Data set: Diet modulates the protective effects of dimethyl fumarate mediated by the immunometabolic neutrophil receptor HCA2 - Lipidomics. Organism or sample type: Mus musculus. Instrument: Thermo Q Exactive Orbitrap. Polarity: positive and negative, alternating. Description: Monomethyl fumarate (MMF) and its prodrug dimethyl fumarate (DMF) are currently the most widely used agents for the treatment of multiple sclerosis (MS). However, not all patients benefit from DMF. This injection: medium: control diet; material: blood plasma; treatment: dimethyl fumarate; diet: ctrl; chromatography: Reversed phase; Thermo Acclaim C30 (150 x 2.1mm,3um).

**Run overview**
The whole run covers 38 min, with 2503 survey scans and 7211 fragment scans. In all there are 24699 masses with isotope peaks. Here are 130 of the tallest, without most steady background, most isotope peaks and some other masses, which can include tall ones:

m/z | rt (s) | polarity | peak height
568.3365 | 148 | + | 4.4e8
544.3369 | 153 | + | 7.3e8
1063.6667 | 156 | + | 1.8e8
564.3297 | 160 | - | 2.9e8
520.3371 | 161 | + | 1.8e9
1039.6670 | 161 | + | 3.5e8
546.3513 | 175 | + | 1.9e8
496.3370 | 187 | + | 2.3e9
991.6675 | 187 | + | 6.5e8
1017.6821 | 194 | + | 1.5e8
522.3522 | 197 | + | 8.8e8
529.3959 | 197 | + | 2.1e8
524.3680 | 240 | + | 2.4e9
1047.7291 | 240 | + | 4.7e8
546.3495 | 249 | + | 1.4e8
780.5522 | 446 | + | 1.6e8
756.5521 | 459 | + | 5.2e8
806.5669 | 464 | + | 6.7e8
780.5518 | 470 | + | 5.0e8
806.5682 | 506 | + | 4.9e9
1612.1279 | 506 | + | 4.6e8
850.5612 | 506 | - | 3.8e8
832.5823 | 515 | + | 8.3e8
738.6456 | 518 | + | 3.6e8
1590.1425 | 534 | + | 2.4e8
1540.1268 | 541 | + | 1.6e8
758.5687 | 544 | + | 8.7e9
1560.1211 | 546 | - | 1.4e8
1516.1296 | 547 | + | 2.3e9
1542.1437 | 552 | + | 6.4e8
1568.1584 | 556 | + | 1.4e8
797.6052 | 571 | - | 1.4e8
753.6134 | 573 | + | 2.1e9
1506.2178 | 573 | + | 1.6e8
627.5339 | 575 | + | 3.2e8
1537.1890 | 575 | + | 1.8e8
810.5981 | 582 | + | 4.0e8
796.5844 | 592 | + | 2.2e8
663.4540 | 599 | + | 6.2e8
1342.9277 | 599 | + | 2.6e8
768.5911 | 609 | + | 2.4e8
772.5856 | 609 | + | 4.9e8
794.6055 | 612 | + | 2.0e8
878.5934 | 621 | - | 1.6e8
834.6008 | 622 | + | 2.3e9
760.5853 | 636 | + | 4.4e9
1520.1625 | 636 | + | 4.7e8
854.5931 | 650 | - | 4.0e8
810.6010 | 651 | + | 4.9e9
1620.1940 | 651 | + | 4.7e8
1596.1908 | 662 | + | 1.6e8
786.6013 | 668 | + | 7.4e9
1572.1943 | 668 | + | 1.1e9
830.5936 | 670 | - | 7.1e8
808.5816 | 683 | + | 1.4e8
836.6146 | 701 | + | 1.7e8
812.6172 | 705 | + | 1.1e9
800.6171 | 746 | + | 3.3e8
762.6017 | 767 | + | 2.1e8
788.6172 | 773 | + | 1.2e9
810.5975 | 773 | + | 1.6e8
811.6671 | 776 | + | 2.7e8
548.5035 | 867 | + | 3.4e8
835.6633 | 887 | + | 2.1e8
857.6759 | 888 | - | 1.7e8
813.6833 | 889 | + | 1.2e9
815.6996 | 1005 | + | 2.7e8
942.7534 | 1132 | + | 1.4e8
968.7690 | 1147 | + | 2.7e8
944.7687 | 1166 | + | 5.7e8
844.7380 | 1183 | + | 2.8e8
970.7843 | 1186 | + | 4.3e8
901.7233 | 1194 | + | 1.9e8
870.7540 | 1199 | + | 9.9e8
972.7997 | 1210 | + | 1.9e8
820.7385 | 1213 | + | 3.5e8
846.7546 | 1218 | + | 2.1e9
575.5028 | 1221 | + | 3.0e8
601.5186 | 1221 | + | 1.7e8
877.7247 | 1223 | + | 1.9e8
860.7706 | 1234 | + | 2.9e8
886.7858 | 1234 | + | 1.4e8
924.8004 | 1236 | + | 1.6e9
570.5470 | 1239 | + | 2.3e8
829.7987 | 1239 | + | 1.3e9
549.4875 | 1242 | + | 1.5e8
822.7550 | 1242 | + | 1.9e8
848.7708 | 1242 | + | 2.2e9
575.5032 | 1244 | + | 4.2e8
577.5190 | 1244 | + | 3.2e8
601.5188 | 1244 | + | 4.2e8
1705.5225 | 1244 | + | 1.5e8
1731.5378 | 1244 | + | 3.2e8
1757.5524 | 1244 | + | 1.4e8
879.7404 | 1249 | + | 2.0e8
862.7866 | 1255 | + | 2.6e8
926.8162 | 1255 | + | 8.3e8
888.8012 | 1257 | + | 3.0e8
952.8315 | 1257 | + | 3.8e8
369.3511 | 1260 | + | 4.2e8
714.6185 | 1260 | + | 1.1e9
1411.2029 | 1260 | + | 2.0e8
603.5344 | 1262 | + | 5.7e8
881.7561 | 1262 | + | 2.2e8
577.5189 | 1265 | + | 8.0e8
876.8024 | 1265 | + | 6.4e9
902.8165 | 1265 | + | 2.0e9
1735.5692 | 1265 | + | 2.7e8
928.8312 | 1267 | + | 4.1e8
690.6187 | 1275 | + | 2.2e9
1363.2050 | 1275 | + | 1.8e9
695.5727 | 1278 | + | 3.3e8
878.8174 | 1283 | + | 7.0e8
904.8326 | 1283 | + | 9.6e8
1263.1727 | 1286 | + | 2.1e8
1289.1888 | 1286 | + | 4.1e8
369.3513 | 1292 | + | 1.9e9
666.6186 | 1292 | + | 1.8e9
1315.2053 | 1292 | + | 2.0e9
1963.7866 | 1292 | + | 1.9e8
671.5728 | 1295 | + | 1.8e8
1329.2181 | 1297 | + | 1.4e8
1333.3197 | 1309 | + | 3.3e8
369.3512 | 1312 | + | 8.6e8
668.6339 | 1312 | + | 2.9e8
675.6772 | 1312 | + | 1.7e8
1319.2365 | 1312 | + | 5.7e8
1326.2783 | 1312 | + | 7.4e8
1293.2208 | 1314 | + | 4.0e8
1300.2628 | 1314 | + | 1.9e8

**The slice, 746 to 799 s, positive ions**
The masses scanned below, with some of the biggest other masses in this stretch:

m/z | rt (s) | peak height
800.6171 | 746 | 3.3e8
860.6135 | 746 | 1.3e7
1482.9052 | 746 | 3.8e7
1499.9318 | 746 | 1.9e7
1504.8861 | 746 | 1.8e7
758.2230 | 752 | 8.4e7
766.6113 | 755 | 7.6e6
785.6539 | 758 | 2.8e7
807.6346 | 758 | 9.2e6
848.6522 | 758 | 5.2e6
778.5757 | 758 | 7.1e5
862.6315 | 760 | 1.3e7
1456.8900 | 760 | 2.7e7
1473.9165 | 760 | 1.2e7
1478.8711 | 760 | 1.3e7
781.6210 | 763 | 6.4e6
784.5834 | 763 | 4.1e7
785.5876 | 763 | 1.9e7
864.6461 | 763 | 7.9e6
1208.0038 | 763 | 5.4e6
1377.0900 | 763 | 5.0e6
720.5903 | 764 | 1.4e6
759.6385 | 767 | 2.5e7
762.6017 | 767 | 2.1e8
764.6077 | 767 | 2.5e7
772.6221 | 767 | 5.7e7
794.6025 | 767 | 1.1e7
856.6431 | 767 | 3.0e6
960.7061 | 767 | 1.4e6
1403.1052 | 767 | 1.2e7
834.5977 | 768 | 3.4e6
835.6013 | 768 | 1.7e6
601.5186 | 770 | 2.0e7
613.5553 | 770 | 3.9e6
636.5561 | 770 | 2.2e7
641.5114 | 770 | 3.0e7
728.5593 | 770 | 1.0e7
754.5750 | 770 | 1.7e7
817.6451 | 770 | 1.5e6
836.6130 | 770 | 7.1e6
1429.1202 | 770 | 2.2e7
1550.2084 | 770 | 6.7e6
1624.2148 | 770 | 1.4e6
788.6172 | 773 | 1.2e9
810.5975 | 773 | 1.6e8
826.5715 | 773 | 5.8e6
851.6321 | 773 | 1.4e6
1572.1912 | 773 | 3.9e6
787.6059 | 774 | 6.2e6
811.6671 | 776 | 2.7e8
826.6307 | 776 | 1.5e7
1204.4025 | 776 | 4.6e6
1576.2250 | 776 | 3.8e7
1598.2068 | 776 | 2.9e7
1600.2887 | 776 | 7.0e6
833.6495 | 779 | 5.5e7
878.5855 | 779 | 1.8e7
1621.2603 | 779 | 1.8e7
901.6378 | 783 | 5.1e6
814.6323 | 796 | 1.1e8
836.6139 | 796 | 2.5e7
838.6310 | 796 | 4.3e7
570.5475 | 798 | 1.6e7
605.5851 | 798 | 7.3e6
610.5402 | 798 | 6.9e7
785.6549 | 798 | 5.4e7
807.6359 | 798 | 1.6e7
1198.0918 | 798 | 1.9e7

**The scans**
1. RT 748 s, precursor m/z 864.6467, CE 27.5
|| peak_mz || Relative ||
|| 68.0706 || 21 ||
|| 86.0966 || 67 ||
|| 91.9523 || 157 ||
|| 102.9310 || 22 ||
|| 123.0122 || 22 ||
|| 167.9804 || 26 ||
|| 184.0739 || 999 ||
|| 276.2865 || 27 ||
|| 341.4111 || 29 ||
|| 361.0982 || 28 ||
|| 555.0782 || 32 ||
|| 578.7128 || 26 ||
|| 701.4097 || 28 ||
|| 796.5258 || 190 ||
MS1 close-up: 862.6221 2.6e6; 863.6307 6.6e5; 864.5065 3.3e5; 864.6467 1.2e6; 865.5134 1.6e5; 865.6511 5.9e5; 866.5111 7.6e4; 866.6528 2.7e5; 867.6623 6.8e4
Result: [M+H]+ of PC 42:5, C50H90NO8P (rule-based lipid annotation).
Fragment ions: 86.0966 C5H12N+ | 184.0739 C5H15NO4P+

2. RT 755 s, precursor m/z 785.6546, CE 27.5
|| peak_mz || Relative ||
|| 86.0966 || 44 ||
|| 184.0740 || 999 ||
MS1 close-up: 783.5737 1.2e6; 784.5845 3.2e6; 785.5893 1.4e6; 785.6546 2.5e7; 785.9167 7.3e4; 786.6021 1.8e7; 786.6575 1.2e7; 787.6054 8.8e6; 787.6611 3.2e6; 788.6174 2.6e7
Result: Lipid SM 40:2;O2 (C45H89N2O6P, [M+H]+); chains and positions are not fixed. (p = 0.94).
Fragment ions: 86.0966 C5H12N+ | 184.0740 C5H15NO4P+

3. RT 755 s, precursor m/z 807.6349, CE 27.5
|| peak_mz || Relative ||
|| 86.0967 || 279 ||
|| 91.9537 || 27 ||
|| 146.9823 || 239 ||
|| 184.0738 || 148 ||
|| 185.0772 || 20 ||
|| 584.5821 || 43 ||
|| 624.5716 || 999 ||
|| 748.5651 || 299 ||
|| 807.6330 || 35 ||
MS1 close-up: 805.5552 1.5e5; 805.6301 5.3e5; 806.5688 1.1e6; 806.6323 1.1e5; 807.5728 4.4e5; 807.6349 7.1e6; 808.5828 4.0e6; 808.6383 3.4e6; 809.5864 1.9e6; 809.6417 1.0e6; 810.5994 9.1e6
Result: Comes out with scan 2, and together they fit one molecule, C45H89N2O6P, as [M+H]+ there and [M+Na]+ here. Lipid SM 40:2;O2 (C45H89N2O6P, [M+Na]+); chains and positions are not fixed. (p = 0.93).
Fragment ions: 86.0967 C5H12N+ | 146.9823 C2H5NaO4P+ | 584.5821 C40H74NO+ | 748.5651 C42H80NNaO6P+ | 807.6330 precursor

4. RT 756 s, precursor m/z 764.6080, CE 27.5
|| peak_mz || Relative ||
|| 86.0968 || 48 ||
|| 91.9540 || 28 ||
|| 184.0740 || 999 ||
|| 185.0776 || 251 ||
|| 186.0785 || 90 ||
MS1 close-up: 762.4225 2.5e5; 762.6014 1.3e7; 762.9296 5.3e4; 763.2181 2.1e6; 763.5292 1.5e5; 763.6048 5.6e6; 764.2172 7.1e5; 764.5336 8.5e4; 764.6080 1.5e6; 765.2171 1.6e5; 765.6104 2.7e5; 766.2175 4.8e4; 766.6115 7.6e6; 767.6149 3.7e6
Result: Probably PC 34:0, C42H84NO8P, as [M+H]+. What was isolated is the M+2 isotope of that ion. (p = 0.85)

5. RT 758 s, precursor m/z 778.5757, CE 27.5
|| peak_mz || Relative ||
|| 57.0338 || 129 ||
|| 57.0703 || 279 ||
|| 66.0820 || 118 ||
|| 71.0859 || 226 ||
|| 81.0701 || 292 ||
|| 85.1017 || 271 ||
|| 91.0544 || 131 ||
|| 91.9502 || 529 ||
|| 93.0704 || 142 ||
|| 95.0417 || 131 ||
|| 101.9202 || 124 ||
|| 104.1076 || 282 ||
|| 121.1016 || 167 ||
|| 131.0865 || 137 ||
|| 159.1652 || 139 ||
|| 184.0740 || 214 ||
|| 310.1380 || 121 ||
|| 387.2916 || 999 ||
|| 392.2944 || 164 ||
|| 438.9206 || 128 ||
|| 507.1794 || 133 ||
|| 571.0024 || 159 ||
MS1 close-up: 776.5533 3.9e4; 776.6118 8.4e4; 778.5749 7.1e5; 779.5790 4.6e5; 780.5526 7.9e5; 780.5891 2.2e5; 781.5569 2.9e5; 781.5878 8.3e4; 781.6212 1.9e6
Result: Ion formula C45H81NO7P+; adduct and structure open. (p = 0.94).
Fragment ions: 57.0338 C3H5O+ | 57.0703 C4H9+ | 71.0859 C5H11+ | 81.0701 C6H9+ | 85.1017 C6H13+ | 91.0544 C7H7+ | 93.0704 C7H9+ | 104.1076 C5H14NO+ | 121.1016 C9H13+ | 131.0865 C10H11+ | 184.0740 C5H15NO4P+ | 387.2916 C25H39O3+

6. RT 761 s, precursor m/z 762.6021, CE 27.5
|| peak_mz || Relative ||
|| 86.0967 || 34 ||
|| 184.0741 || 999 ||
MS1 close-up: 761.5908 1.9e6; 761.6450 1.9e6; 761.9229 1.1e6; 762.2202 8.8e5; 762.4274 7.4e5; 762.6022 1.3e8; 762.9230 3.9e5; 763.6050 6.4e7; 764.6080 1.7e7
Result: Lipid PC 34:0 (C42H84NO8P, [M+H]+); chains and positions are not fixed. (p = 0.93).
Fragment ions: 184.0741 C5H15NO4P+

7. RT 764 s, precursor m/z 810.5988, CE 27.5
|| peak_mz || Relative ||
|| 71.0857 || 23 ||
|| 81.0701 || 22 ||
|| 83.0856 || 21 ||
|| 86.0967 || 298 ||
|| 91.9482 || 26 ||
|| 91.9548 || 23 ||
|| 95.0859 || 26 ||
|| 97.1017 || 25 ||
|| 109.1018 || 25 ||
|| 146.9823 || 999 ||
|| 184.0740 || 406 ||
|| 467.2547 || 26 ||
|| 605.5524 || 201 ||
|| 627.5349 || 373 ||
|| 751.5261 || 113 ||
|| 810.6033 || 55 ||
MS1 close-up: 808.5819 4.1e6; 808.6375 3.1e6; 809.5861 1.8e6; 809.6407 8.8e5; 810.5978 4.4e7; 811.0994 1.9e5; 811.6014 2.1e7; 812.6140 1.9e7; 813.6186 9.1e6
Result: Lipid PC 36:1 (C44H86NO8P, [M+Na]+); chains and positions are not fixed. Another ion of the same compound would help confirm this. (p = 0.92).
Fragment ions: 86.0967 C5H12N+ | 146.9823 C2H5NaO4P+ | 751.5261 C41H77NaO8P+ | 810.6033 precursor

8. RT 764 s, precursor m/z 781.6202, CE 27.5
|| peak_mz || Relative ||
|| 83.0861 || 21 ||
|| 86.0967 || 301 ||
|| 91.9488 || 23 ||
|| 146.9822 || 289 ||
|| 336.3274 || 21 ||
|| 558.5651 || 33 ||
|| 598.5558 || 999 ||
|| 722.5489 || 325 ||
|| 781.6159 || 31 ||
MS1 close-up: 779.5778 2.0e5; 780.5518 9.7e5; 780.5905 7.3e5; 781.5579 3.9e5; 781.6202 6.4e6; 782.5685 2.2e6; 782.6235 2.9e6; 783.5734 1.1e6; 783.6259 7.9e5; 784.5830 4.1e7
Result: Ion C43H87N2NaO6P+, likely [M+Na]+ of C43H87N2O6P; structure open. (p = 0.97). Likely class: Sphingolipids.
Fragment ions: 86.0967 C5H12N+ | 146.9822 C2H5NaO4P+ | 722.5489 C40H78NNaO6P+ | 781.6159 precursor

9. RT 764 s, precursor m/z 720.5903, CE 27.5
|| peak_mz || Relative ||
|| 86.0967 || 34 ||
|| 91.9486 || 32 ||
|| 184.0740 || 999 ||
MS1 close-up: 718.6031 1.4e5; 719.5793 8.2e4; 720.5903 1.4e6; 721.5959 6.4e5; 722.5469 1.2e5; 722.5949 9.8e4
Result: Level 3: PC O-32:0 | C40H82NO7P | [M+H]+.
Fragment ions: 184.0740 C5H15NO4P+

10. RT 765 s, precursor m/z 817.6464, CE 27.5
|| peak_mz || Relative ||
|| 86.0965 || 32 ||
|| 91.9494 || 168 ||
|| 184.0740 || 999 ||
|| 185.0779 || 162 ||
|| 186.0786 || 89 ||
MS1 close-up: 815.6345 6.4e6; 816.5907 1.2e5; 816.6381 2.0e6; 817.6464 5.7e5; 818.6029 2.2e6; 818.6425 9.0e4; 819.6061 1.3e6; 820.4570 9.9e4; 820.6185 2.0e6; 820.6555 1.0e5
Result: Lipid PC 38:1 (C46H90NO8P, [M+H]+); chains and positions are not fixed. What was isolated is the M+1 isotope of that ion. (p = 0.91)

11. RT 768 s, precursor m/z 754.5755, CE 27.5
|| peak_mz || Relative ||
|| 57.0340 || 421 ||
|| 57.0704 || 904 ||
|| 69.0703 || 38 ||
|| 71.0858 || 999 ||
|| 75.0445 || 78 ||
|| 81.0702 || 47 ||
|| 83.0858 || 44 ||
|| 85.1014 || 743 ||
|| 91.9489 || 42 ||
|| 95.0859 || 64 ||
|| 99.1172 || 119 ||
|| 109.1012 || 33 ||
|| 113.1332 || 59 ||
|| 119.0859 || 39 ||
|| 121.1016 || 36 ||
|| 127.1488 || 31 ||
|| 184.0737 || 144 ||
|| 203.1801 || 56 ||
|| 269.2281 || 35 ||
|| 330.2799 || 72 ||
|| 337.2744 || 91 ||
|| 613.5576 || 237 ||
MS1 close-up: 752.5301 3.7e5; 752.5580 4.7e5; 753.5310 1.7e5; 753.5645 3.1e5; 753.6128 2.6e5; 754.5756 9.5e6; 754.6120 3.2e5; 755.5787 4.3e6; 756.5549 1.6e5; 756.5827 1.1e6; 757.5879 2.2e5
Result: Ion formula probably C43H81NO7P+. (p = 0.86). Likely class: Glycerophospholipids.
Fragment ions: 57.0340 C3H5O+ | 57.0704 C4H9+ | 71.0858 C5H11+ | 75.0445 C3H7O2+ | 81.0702 C6H9+ | 83.0858 C6H11+ | 85.1014 C6H13+ | 95.0859 C7H11+ | 99.1172 C7H15+ | 113.1332 C8H17+ | 184.0737 C5H15NO4P+ | 203.1801 C15H23+ | 330.2799 C22H36NO+ | 337.2744 C21H37O3+ | 613.5576 C41H73O3+

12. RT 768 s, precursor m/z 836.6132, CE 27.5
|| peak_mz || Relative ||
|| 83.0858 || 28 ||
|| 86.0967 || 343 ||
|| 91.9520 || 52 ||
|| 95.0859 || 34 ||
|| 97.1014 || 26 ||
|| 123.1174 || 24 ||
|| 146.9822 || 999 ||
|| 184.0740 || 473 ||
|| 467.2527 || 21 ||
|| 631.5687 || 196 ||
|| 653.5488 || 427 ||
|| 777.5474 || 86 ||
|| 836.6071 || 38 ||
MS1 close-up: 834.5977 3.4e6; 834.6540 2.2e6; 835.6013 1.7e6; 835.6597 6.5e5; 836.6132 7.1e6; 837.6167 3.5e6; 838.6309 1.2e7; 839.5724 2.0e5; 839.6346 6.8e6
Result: Ion C46H88NNaO8P+, likely [M+Na]+ of C46H88NO8P; structure open. (p = 0.85).
Fragment ions: 86.0967 C5H12N+ | 146.9822 C2H5NaO4P+ | 777.5474 C43H79NaO8P+ | 836.6071 precursor

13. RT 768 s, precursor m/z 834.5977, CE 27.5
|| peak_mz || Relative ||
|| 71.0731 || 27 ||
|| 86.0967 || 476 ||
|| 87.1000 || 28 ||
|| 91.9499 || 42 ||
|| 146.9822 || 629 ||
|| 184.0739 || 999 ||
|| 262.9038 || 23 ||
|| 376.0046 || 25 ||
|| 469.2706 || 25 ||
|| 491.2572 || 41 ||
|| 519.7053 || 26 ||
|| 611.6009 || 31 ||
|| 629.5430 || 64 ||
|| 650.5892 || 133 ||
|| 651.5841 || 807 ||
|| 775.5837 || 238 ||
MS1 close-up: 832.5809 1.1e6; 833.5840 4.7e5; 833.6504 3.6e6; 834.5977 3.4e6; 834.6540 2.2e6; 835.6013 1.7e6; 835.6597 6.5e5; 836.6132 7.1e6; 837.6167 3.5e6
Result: Ion formula probably C46H86NNaO8P+. (p = 0.89). Likely class: Glycerophospholipids. This scan alone may not settle the call.
Fragment ions: 86.0967 C5H12N+ | 146.9822 C2H5NaO4P+ | 491.2572 C25H41NaO6P+ | 775.5837 C44H83NNaO6P+•

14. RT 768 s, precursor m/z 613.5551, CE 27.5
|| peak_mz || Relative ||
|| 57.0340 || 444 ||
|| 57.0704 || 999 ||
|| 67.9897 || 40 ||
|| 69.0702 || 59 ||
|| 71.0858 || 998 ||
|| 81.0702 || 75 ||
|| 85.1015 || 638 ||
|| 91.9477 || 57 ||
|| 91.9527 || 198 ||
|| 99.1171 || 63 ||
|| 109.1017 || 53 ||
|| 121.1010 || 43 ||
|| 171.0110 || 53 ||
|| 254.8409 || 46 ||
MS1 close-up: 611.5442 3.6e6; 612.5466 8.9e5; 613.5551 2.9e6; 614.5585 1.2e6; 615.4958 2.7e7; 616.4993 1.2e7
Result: Appears at about the same time as scan 11, whose fragments include this mass, so it may be a piece formed before the scan. From this scan alone: Candidate ion formulas, none certain: C41H73O3+, score 0.86. If right, neutral C41H72O3, [M+H]+. Under C41H73O3+: assigned ions: 121.1010 C9H13+, 109.1017 C8H13+, 99.1171 C7H15+, 85.1015 C6H13+, 81.0702 C6H9+, 71.0858 C5H11+, 69.0702 C5H9+, 57.0704 C4H9+, 57.0340 C3H5O+.

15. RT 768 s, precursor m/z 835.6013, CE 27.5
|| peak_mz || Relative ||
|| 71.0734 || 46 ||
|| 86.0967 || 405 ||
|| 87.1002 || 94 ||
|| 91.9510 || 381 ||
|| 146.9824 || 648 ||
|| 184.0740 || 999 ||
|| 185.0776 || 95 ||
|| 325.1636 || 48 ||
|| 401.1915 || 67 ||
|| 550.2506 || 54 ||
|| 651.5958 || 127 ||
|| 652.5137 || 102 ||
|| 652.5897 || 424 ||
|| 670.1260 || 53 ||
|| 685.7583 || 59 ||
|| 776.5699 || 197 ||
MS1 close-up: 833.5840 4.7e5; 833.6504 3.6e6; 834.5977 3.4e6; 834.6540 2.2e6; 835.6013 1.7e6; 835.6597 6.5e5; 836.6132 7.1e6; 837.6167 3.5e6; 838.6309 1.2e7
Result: Ion formula probably C46H86NNaO8P+. What was isolated is the M+1 isotope of that ion. (p = 0.87)

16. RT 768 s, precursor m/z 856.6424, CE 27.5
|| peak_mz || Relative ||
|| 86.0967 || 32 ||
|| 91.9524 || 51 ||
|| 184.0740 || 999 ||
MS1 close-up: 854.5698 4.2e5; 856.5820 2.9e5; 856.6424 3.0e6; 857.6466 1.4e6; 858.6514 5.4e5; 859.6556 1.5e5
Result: A weak lead: PC 40:3;O, C48H90NO9P, [M+H]+. (p = 0.64).
Fragment ions: 184.0740 C5H15NO4P+

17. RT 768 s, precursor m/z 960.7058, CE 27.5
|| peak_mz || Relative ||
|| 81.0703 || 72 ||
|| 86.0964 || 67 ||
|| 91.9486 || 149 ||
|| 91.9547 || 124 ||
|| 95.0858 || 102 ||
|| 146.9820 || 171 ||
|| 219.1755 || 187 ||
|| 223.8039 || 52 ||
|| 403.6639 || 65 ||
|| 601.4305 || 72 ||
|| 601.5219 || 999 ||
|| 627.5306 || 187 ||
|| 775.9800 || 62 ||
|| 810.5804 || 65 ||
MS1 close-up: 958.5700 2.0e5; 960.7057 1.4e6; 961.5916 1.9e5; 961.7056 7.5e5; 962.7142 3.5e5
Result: By mass alone: 95.0858 C7H11+, 86.0964 C5H12N+, 81.0703 C6H9+.

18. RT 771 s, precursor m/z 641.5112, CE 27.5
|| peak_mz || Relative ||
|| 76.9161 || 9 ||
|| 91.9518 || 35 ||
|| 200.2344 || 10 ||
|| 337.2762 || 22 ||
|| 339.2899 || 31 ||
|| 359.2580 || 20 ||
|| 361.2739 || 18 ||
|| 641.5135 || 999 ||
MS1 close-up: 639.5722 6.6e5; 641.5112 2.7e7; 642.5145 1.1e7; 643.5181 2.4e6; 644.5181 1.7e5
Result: Ion formula C39H70NaO5+; adduct and structure open. (p = 0.97).
Fragment ions: 337.2762 C21H37O3+ | 641.5135 precursor

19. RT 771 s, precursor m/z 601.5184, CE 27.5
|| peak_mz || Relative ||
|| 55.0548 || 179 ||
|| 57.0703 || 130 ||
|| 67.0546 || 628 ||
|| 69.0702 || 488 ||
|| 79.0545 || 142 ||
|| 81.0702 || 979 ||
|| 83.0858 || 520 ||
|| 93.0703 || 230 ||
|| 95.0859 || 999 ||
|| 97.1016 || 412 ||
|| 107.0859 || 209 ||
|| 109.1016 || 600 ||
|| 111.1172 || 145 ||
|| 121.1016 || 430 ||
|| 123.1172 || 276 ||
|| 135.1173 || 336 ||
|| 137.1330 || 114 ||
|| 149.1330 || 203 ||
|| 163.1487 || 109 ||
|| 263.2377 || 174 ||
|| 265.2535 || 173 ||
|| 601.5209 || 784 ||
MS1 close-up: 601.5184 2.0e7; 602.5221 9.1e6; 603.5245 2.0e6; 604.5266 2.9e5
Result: Ion C39H69O4+, likely [M+H-H2O]+ of C39H70O5; structure open. (p = 0.90).
Fragment ions: 55.0548 C4H7+ | 57.0703 C4H9+ | 67.0546 C5H7+ | 69.0702 C5H9+ | 79.0545 C6H7+ | 81.0702 C6H9+ | 83.0858 C6H11+ | 93.0703 C7H9+ | 95.0859 C7H11+ | 97.1016 C7H13+ | 107.0859 C8H11+ | 109.1016 C8H13+ | 111.1172 C8H15+ | 121.1016 C9H13+ | 123.1172 C9H15+ | 135.1173 C10H15+ | 137.1330 C10H17+ | 149.1330 C11H17+ | 163.1487 C12H19+ | 263.2377 C18H31O+ | 265.2535 C18H33O+ | 601.5209 precursor

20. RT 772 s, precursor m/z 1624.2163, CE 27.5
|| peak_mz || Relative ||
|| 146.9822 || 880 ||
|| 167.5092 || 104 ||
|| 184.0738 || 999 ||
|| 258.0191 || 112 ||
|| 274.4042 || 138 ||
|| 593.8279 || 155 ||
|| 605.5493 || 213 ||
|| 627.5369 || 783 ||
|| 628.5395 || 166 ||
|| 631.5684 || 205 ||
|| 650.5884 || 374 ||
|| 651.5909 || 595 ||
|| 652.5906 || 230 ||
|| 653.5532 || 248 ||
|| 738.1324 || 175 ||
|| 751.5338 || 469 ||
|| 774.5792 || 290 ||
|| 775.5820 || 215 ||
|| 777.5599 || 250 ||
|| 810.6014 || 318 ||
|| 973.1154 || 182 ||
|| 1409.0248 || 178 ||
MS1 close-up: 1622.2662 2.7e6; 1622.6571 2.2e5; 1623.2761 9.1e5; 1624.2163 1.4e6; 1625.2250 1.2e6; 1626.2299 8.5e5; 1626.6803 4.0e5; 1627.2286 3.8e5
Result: Ion formula probably C92H173N2O16P2+. Another ion of the same compound would help confirm this. Much of the strong signal is not assigned to this ion.

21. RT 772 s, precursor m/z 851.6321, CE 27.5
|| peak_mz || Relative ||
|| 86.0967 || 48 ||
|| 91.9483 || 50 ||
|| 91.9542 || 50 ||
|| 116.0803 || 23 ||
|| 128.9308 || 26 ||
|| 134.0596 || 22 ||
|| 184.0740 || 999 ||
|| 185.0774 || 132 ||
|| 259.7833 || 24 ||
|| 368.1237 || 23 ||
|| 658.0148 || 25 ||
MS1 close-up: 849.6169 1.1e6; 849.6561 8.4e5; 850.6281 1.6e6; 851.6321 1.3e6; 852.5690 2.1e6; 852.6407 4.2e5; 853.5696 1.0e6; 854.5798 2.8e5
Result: Ion formula probably C49H89NO8P+.

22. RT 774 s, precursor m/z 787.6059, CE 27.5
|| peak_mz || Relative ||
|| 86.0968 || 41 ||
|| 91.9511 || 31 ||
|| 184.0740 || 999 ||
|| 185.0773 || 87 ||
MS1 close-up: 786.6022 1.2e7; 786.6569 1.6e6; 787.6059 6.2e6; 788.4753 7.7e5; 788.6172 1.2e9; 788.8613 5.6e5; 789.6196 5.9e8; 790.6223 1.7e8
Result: Ion formula C44H85NO8P+; adduct and structure open. (p = 0.97) Likely class: Glycerophospholipids. What was isolated is the M+1 isotope of that ion.

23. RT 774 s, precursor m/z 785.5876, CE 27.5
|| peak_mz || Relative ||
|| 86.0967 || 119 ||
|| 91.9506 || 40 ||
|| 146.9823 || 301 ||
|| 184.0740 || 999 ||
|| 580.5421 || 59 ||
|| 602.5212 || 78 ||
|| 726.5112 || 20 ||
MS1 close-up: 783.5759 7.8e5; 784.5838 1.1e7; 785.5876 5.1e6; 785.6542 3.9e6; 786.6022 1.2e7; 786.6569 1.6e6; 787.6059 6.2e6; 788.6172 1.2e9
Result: Ion formula probably C42H84NNaO8P+. What was isolated is the M+1 isotope of that ion. (p = 0.71)

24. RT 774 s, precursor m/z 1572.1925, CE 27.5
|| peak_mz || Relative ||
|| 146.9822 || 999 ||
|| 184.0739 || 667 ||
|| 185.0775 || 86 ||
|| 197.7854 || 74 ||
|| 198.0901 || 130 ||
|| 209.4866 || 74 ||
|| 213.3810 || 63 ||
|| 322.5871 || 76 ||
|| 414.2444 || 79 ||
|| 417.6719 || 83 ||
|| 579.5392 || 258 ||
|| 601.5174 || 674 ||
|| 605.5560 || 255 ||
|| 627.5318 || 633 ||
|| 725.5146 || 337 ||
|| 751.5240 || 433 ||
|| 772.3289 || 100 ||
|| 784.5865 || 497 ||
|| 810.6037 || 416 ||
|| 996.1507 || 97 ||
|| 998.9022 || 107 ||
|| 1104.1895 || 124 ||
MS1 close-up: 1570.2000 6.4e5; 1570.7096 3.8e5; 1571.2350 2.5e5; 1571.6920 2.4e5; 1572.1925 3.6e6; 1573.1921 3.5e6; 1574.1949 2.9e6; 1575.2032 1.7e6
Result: Ion formula probably C88H169N2O16P2+. Another ion of the same compound would help confirm this. Much of the strong signal is not assigned to this ion.

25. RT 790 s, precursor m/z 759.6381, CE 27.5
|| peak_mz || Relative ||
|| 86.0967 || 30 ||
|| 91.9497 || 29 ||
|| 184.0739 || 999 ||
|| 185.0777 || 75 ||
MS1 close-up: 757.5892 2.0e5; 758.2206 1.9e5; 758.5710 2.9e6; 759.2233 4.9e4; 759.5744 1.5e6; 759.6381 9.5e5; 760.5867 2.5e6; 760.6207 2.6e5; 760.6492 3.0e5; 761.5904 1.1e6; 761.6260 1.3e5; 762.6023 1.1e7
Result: This mass peaks at the same time as that of scan 8, and the two masses fit one molecule, C43H87N2O6P, as [M+Na]+ there and [M+H]+ here. Lipid SM 38:1;O2 (C43H87N2O6P, [M+H]+); chains and positions are not fixed. (p = 1.00).
Fragment ions: 184.0739 C5H15NO4P+

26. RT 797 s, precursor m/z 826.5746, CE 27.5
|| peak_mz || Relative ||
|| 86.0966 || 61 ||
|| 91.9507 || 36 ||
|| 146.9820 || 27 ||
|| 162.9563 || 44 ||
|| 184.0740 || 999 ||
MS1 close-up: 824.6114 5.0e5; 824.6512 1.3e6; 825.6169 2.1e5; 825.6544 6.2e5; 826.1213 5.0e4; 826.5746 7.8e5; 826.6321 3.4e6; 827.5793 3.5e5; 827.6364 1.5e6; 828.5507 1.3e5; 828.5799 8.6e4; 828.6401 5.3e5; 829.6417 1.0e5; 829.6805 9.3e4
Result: This mass peaks at the same time as that of scan 7, and the two masses fit one molecule, C44H86NO8P, as [M+Na]+ there and [M+K]+ here. Probably PC 36:1, C44H86NO8P, as [M+K]+. Another ion of the same compound would help confirm this. (p = 0.86) The spectrum may be mixed.
Fragment ions: 86.0966 C5H12N+ | 162.9563 C2H5KO4P+

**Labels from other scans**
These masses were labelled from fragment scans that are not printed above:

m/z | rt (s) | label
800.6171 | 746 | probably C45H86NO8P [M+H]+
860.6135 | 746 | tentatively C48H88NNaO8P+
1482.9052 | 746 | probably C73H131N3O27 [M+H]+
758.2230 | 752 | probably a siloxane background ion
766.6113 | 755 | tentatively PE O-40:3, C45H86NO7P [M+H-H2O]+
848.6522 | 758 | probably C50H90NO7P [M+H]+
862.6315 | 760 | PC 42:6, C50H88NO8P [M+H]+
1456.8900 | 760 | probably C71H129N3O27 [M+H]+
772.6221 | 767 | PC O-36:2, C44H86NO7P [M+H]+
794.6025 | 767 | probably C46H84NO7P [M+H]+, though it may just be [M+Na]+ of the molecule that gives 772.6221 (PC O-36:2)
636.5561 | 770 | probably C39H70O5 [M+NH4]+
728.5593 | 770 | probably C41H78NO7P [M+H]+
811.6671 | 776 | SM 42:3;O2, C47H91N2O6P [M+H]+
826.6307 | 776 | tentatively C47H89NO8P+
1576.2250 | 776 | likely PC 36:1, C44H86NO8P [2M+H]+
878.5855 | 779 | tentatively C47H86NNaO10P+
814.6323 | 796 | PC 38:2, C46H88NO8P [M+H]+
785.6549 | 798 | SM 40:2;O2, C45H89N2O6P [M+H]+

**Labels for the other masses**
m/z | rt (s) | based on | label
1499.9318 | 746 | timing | probably [M+NH4]+ of the molecule that gives 1482.9052 (C73H131N3O27)
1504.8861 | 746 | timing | probably [M+Na]+ of the molecule that gives 1482.9052 (C73H131N3O27)
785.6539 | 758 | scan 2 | SM 40:2;O2, C45H89N2O6P [M+H]+
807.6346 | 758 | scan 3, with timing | probably [M+Na]+ of the molecule that gives 785.6539 (SM 40:2;O2)
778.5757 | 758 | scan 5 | C45H81NO7P+
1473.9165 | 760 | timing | probably [M+NH4]+ of the molecule that gives 1456.8900 (C71H129N3O27)
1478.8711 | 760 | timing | probably [M+Na]+ of the molecule that gives 1456.8900 (C71H129N3O27)
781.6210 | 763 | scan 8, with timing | probably [M+Na]+ of the molecule that gives 759.6385 (SM 38:1;O2)
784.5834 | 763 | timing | probably [M+Na]+ of the molecule that gives 762.6017 (PC 34:0)
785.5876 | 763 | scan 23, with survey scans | probably an isotope peak of 784.5834
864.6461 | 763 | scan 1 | PC 42:5, C50H90NO8P [M+H]+
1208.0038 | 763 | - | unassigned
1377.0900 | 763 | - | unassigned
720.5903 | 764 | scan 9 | PC O-32:0, C40H82NO7P [M+H]+
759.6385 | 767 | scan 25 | SM 38:1;O2, C43H87N2O6P [M+H]+
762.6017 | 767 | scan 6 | PC 34:0, C42H84NO8P [M+H]+
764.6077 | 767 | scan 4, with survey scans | probably an isotope peak of 762.6017
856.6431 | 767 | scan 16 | tentatively PC 40:3;O, C48H90NO9P [M+H]+
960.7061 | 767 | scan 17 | unassigned
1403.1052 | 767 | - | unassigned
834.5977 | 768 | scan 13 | tentatively C46H86NNaO8P+
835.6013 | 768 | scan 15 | perhaps an isotope peak of C46H86NNaO8P+
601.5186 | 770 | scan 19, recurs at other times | probably C39H70O5 [M+H-H2O]+ (perhaps background, or a peak's tail)
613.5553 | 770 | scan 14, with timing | probably an in-source fragment of the molecule that gives 754.5750 (tentatively C43H81NO7P+)
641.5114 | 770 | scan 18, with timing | probably [M+Na]+ of the molecule that gives 636.5561 (C39H70O5)
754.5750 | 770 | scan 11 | tentatively C43H81NO7P+
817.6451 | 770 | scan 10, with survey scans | probably an isotope peak of 814.6306
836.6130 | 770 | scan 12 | probably C46H88NO8P [M+Na]+
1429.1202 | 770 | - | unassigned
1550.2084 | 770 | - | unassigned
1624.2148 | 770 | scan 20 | tentatively C92H173N2O16P2+ (the spectrum may be mixed)
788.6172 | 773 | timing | probably [M+H]+ of the molecule that gives 810.5975 (likely PC 36:1)
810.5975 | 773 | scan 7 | likely PC 36:1, C44H86NO8P [M+Na]+
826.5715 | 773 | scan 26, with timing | probably [M+K]+ of the molecule that gives 810.5975 (likely PC 36:1)
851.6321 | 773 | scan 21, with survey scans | probably an isotope peak of 850.6288
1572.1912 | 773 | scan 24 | tentatively C88H169N2O16P2+ (the spectrum may be mixed)
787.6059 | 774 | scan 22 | perhaps an isotope peak of C44H85NO8P+
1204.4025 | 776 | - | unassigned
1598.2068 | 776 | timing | probably [2M+Na]+ of the molecule that gives 810.5975 (likely PC 36:1)
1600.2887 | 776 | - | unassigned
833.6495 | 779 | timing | probably [M+Na]+ of the molecule that gives 811.6671 (SM 42:3;O2)
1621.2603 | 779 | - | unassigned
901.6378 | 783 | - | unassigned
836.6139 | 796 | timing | probably [M+Na]+ of the molecule that gives 814.6323 (PC 38:2)
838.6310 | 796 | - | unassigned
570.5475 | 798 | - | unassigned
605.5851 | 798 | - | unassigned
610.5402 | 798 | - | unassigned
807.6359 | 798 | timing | probably [M+Na]+ of the molecule that gives 785.6549 (SM 40:2;O2)
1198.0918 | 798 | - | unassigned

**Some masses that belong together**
- At 746 s, 3 masses probably come from one molecule, C73H131N3O27: 1482.9052 [M+H]+, 1504.8861 [M+Na]+ and 1499.9318 [M+NH4]+.
- At 758 s, 2 masses probably come from one molecule, SM 40:2;O2 (C45H89N2O6P): 785.6539 [M+H]+ and 807.6346 [M+Na]+.
- At 760 s, 3 masses probably come from one molecule, C71H129N3O27: 1456.8900 [M+H]+, 1478.8711 [M+Na]+ and 1473.9165 [M+NH4]+.
- At 767 s, 2 masses probably come from one molecule, PC 34:0 (C42H84NO8P): 762.6017 [M+H]+ and 784.5834 [M+Na]+.
- At 767 s, 2 masses probably come from one molecule, SM 38:1;O2 (C43H87N2O6P): 759.6385 [M+H]+ and 781.6210 [M+Na]+.
- At 770 s, 2 masses probably come from one molecule, C39H70O5: 636.5561 [M+NH4]+ and 641.5114 [M+Na]+.
- At 773 s, 4 masses probably come from one molecule, likely PC 36:1 (C44H86NO8P): 810.5975 [M+Na]+, 788.6172 [M+H]+, 826.5715 [M+K]+ and 1598.2068 [2M+Na]+.
- At 776 s, 2 masses probably come from one molecule, SM 42:3;O2 (C47H91N2O6P): 811.6671 [M+H]+ and 833.6495 [M+Na]+.
- At 796 s, 2 masses probably come from one molecule, PC 38:2 (C46H88NO8P): 814.6323 [M+H]+ and 836.6139 [M+Na]+.
- At 798 s, 2 masses probably come from one molecule, SM 40:2;O2 (C45H89N2O6P): 785.6549 [M+H]+ and 807.6359 [M+Na]+.